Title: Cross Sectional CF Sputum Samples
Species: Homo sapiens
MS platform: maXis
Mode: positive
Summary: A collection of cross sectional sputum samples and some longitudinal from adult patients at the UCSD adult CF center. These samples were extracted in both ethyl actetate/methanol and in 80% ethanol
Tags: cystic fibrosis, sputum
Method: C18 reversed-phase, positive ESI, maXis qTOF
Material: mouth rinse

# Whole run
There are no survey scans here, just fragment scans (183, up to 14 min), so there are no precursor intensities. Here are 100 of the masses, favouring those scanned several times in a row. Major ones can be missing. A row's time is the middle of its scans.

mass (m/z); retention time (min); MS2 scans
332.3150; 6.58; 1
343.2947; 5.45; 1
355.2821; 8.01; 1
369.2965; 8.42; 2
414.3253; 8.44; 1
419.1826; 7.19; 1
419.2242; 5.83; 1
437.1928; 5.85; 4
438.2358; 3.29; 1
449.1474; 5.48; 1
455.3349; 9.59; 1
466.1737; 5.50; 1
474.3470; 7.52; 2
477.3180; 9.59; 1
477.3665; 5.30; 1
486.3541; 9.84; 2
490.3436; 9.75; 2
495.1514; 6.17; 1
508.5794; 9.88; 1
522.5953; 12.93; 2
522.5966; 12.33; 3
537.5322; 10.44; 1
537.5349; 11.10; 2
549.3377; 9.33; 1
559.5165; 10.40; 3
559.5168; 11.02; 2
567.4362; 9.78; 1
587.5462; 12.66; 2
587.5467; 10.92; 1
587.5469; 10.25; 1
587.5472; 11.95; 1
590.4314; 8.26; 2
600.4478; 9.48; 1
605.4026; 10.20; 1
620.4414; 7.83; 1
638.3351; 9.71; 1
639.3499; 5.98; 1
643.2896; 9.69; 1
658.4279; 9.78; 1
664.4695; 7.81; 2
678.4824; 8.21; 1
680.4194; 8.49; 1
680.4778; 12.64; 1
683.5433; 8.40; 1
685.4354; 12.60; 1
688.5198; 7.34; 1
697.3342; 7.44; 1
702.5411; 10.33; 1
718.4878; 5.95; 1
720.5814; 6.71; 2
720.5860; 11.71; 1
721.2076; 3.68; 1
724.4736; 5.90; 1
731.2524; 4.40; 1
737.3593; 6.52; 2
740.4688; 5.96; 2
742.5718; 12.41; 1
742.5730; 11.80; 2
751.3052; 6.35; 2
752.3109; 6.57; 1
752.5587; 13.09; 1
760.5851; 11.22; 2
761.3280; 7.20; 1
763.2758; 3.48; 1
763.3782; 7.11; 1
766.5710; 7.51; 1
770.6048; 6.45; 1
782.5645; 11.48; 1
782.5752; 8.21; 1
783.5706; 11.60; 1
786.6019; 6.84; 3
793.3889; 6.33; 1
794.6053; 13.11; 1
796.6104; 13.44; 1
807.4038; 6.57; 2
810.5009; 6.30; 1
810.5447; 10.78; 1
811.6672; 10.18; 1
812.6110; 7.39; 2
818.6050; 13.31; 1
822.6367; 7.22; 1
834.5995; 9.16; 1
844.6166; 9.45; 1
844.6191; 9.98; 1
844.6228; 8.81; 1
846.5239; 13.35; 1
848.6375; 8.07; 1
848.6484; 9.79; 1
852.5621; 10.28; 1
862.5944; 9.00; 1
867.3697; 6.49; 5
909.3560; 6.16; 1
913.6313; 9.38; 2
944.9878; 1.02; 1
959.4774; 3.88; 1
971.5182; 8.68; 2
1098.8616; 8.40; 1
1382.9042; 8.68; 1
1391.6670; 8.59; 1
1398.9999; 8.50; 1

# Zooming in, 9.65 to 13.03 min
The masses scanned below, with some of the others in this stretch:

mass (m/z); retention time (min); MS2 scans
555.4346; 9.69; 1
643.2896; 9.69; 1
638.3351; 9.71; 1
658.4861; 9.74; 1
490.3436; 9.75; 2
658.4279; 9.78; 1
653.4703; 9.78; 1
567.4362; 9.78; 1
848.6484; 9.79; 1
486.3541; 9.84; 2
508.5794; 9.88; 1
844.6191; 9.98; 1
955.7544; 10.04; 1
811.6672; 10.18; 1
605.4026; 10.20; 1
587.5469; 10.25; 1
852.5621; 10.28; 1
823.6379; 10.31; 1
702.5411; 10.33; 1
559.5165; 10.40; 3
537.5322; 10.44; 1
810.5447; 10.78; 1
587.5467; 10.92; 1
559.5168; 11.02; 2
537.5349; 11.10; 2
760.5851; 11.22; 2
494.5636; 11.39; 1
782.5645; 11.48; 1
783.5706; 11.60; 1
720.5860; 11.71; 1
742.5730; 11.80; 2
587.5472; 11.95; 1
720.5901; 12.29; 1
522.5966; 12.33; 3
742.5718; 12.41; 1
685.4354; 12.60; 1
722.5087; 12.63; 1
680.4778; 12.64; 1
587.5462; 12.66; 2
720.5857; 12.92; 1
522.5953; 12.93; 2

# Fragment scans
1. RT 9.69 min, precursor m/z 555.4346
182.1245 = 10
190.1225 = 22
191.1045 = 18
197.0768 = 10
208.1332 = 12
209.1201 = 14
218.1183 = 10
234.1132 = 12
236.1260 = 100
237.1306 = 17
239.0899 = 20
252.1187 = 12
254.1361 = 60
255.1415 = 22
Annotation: Unassigned.

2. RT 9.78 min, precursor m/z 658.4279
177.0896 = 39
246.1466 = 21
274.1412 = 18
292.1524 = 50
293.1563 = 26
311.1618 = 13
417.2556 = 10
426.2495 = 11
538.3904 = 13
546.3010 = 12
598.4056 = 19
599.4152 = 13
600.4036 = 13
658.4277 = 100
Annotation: Losses from the precursor: C2H4O2 to 598.4056.

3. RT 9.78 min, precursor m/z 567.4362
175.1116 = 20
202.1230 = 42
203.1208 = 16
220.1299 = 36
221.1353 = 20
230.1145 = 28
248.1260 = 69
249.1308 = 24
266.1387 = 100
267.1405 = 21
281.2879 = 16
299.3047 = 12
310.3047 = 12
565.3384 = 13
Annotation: Unknown.

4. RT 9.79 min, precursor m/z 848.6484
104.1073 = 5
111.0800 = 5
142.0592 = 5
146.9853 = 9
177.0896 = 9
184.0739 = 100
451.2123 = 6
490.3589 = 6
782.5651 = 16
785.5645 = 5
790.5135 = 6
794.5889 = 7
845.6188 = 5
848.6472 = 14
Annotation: Tentatively the lipid PC O-42:6 (C50H90NO7P, [M+H]+). A better scan would help confirm this.
Peak assignments:
- 104.1073 C5H14NO+
- 111.0800 C7H11O+
- 848.6472 C50H91NO7P+ precursor

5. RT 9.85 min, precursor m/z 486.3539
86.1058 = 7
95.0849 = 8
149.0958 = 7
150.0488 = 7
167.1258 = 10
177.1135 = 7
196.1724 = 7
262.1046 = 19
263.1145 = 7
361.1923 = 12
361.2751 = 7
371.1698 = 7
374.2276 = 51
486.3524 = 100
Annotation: By mass alone: 95.0849 C7H11+.

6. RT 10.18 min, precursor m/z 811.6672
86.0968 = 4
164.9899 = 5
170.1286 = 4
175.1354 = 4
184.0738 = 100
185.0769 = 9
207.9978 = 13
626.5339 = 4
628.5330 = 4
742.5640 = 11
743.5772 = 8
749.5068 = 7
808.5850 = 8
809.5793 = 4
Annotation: Lipid: SM 42:3;O2 (C47H91N2O6P, [M+H]+). Only the total of carbons and double bonds is known.
Peak assignments:
- 86.0968 C5H12N+

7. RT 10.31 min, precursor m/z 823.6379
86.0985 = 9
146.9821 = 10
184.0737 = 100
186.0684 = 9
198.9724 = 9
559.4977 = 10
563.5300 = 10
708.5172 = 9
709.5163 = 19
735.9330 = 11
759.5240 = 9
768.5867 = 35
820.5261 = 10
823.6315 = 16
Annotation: Tentatively the lipid PC O-40:5 (C48H88NO7P, [M+H]+). What was isolated is the M+1 isotope of that ion.

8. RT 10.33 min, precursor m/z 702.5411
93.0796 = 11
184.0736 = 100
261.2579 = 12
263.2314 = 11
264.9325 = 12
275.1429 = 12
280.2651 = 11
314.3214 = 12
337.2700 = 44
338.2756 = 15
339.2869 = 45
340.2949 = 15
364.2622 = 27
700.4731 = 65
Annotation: Tentative composition C39H77NO7P+. Likely class: Glycerophospholipids.
Peak assignments:
- 261.2579 C19H33+
- 275.1429 C20H19O+
- 280.2651 C18H34NO+
- 339.2869 C21H39O3+

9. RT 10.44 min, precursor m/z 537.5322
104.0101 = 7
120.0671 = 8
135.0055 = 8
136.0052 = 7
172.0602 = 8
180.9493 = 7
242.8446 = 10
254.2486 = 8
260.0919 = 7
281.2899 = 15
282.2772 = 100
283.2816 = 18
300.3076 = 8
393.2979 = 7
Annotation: Tentative composition C34H69N2O2+.
Structure candidates for C34H68N2O2 [M+H]+, most likely first:
- N-[2-(hexadecanoylamino)ethyl]hexadecanamide, CCCCCCCCCCCCCCCC(=O)NCCNC(=O)CCCCCCCCCCCCCCC, p=0.23
- other, p=0.77
Peak assignments:
- 254.2486 C16H32NO+
- 282.2772 C18H36NO+

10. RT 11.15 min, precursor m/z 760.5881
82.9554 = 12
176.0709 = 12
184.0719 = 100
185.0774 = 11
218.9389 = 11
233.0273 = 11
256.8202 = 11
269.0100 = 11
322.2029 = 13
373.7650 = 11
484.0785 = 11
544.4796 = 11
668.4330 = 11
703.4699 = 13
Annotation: Lipid: PC 34:1 (C42H82NO8P, [M+H]+).
Peak assignments:
- 176.0709 C10H10NO2+
- 322.2029 C18H28NO4+

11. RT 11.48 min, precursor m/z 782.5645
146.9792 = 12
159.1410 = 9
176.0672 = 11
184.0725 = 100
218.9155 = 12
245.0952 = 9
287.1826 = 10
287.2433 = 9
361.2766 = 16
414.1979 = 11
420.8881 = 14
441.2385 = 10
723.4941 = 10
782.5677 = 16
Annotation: Likely the lipid PC 36:4 (C44H80NO8P, [M+H]+).
Peak assignments:
- 361.2766 C26H35N+•
- 441.2385 C23H38O6P+
- 723.4941 C41H72O8P+
- 782.5677 C44H81NO8P+ precursor

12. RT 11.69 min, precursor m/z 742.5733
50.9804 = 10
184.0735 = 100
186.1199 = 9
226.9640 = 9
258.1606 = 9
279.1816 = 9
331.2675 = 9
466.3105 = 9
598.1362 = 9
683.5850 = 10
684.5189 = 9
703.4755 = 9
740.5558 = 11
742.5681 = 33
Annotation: Level 3: PC O-34:3 | C42H80NO7P | [M+H]+. Only the total of carbons and double bonds is known.

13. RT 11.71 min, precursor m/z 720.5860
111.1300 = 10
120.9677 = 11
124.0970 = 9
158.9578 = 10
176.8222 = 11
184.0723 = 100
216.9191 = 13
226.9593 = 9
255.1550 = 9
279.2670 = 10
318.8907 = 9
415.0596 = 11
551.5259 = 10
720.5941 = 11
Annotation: ether phosphatidylcholine; PC O-32:0; C40H82NO7P; [M+H]+.
Peak assignments:
- 120.9677 C2H2O4P+
- 279.2670 C19H35O+
- 720.5941 C40H83NO7P+ precursor

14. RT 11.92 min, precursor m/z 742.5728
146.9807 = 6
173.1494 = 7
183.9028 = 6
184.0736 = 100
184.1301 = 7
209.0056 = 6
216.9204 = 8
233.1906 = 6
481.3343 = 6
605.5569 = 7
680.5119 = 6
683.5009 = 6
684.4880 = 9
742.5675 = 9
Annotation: Likely the lipid PC O-34:3 (C42H80NO7P, [M+H]+).
Peak assignments:
- 233.1906 C16H25O+
- 683.5009 C39H72O7P+
- 742.5675 C42H81NO7P+ precursor

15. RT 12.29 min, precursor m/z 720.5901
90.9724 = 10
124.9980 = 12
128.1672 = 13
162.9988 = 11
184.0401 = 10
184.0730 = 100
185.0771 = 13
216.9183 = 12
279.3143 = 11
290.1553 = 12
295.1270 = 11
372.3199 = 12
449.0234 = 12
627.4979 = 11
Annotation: Lipid: PC O-32:0 (C40H82NO7P, [M+H]+).

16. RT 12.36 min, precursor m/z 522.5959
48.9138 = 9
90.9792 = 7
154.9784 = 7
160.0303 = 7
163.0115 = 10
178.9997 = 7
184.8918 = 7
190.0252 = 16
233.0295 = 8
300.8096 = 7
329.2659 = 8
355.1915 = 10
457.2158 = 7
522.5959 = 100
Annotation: Tentative composition C36H76N+.

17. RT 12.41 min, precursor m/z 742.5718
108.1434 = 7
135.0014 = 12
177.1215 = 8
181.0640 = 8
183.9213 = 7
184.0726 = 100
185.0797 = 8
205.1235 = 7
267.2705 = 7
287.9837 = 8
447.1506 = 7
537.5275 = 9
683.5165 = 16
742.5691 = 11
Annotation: Likely the lipid PC O-34:3 (C42H80NO7P, [M+H]+).
Peak assignments:
- 181.0640 C13H9O+
- 185.0797 C9H13O4+
- 205.1235 C13H17O2+
- 742.5691 C42H81NO7P+ precursor

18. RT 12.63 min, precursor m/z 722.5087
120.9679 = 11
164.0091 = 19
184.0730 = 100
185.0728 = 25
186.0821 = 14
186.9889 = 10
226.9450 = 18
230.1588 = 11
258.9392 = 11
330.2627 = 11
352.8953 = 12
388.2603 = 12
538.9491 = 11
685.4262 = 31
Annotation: Tentative composition C41H73NO7P+.

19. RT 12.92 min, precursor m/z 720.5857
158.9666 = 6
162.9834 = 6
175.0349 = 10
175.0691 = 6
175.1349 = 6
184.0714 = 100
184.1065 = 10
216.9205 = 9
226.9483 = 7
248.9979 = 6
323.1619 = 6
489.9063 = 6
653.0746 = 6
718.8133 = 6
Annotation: Lipid: PC O-32:0 (C40H82NO7P, [M+H]+). Sum composition; the individual chains are not resolved.

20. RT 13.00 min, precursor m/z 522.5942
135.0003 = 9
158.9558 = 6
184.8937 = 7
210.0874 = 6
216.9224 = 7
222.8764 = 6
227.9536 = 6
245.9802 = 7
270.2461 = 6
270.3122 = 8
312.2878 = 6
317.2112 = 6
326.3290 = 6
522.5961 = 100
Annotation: Tentative composition C36H76N+. A better scan would help confirm this.

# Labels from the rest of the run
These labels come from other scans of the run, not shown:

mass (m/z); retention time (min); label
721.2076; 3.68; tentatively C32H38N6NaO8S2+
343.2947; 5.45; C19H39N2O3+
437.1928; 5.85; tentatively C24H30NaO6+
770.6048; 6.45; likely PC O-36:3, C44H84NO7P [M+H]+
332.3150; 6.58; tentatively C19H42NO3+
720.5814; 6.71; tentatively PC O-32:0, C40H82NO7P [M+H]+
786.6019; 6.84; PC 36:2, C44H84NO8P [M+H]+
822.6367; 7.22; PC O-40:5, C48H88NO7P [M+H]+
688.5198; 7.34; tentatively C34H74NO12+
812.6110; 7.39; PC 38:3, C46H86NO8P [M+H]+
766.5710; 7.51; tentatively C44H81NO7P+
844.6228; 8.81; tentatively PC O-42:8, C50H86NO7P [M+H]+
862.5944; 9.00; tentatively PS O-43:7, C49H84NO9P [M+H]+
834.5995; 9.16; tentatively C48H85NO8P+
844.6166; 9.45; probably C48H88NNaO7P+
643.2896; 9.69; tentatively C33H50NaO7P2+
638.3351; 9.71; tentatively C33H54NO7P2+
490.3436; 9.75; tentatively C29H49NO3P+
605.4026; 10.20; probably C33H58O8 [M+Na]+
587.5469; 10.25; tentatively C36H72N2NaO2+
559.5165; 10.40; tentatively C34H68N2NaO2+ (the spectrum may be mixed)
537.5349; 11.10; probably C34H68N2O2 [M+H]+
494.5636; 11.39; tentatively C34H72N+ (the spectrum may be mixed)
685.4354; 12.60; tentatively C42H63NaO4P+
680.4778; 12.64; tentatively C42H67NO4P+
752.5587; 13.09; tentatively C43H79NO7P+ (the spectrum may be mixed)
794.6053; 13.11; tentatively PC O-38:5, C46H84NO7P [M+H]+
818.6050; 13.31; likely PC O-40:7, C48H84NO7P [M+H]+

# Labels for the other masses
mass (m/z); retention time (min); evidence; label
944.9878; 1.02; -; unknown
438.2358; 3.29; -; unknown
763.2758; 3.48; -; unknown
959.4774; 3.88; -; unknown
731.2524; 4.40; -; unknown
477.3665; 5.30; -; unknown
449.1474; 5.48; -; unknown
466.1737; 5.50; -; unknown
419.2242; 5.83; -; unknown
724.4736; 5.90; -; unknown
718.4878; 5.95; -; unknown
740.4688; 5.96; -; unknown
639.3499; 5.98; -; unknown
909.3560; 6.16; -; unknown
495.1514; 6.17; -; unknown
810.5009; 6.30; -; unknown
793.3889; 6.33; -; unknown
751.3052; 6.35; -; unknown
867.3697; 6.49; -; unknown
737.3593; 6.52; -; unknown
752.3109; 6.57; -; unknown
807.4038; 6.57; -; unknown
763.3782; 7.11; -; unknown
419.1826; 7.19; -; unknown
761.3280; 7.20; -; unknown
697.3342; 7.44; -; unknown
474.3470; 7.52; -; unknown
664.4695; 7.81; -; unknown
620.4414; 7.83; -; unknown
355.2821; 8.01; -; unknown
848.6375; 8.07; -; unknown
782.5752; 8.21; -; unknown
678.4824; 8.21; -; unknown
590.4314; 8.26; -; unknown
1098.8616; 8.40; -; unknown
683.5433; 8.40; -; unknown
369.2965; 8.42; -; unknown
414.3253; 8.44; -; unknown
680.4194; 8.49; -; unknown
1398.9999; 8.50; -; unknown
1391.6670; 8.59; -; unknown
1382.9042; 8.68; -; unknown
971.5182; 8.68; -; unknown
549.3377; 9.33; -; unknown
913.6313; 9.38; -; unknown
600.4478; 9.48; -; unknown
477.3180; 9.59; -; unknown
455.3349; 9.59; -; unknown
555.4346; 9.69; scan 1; unknown
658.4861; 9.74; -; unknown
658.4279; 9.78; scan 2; unknown
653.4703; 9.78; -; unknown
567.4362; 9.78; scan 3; unknown
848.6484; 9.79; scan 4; tentatively PC O-42:6, C50H90NO7P [M+H]+
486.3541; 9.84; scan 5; unknown
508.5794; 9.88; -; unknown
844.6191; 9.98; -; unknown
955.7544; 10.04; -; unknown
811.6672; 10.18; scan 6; SM 42:3;O2, C47H91N2O6P [M+H]+
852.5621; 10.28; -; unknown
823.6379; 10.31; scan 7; perhaps an isotope peak of C48H89NO7P+
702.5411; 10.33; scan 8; tentatively C39H77NO7P+
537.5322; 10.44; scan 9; tentatively C34H69N2O2+
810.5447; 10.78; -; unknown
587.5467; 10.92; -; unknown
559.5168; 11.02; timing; probably [M+Na]+ of the molecule that gives 537.5349 (C34H68N2O2)
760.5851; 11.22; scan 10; PC 34:1, C42H82NO8P [M+H]+
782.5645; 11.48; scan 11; likely PC 36:4, C44H80NO8P [M+H]+
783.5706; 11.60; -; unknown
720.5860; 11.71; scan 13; PC O-32:0, C40H82NO7P [M+H]+
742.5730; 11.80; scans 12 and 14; PC O-34:3, C42H80NO7P [M+H]+
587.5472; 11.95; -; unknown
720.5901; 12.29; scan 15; PC O-32:0, C40H82NO7P [M+H]+
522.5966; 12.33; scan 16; tentatively C36H76N+
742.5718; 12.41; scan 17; likely PC O-34:3, C42H80NO7P [M+H]+
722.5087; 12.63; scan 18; tentatively C41H73NO7P+
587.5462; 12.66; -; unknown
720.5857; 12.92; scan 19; PC O-32:0, C40H82NO7P [M+H]+
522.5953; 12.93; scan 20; tentatively C36H76N+
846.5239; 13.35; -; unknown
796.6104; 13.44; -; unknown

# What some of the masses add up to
- At 11.10 min, 2 masses probably come from one molecule, C34H68N2O2: 537.5349 [M+H]+ and 559.5168 [M+Na]+.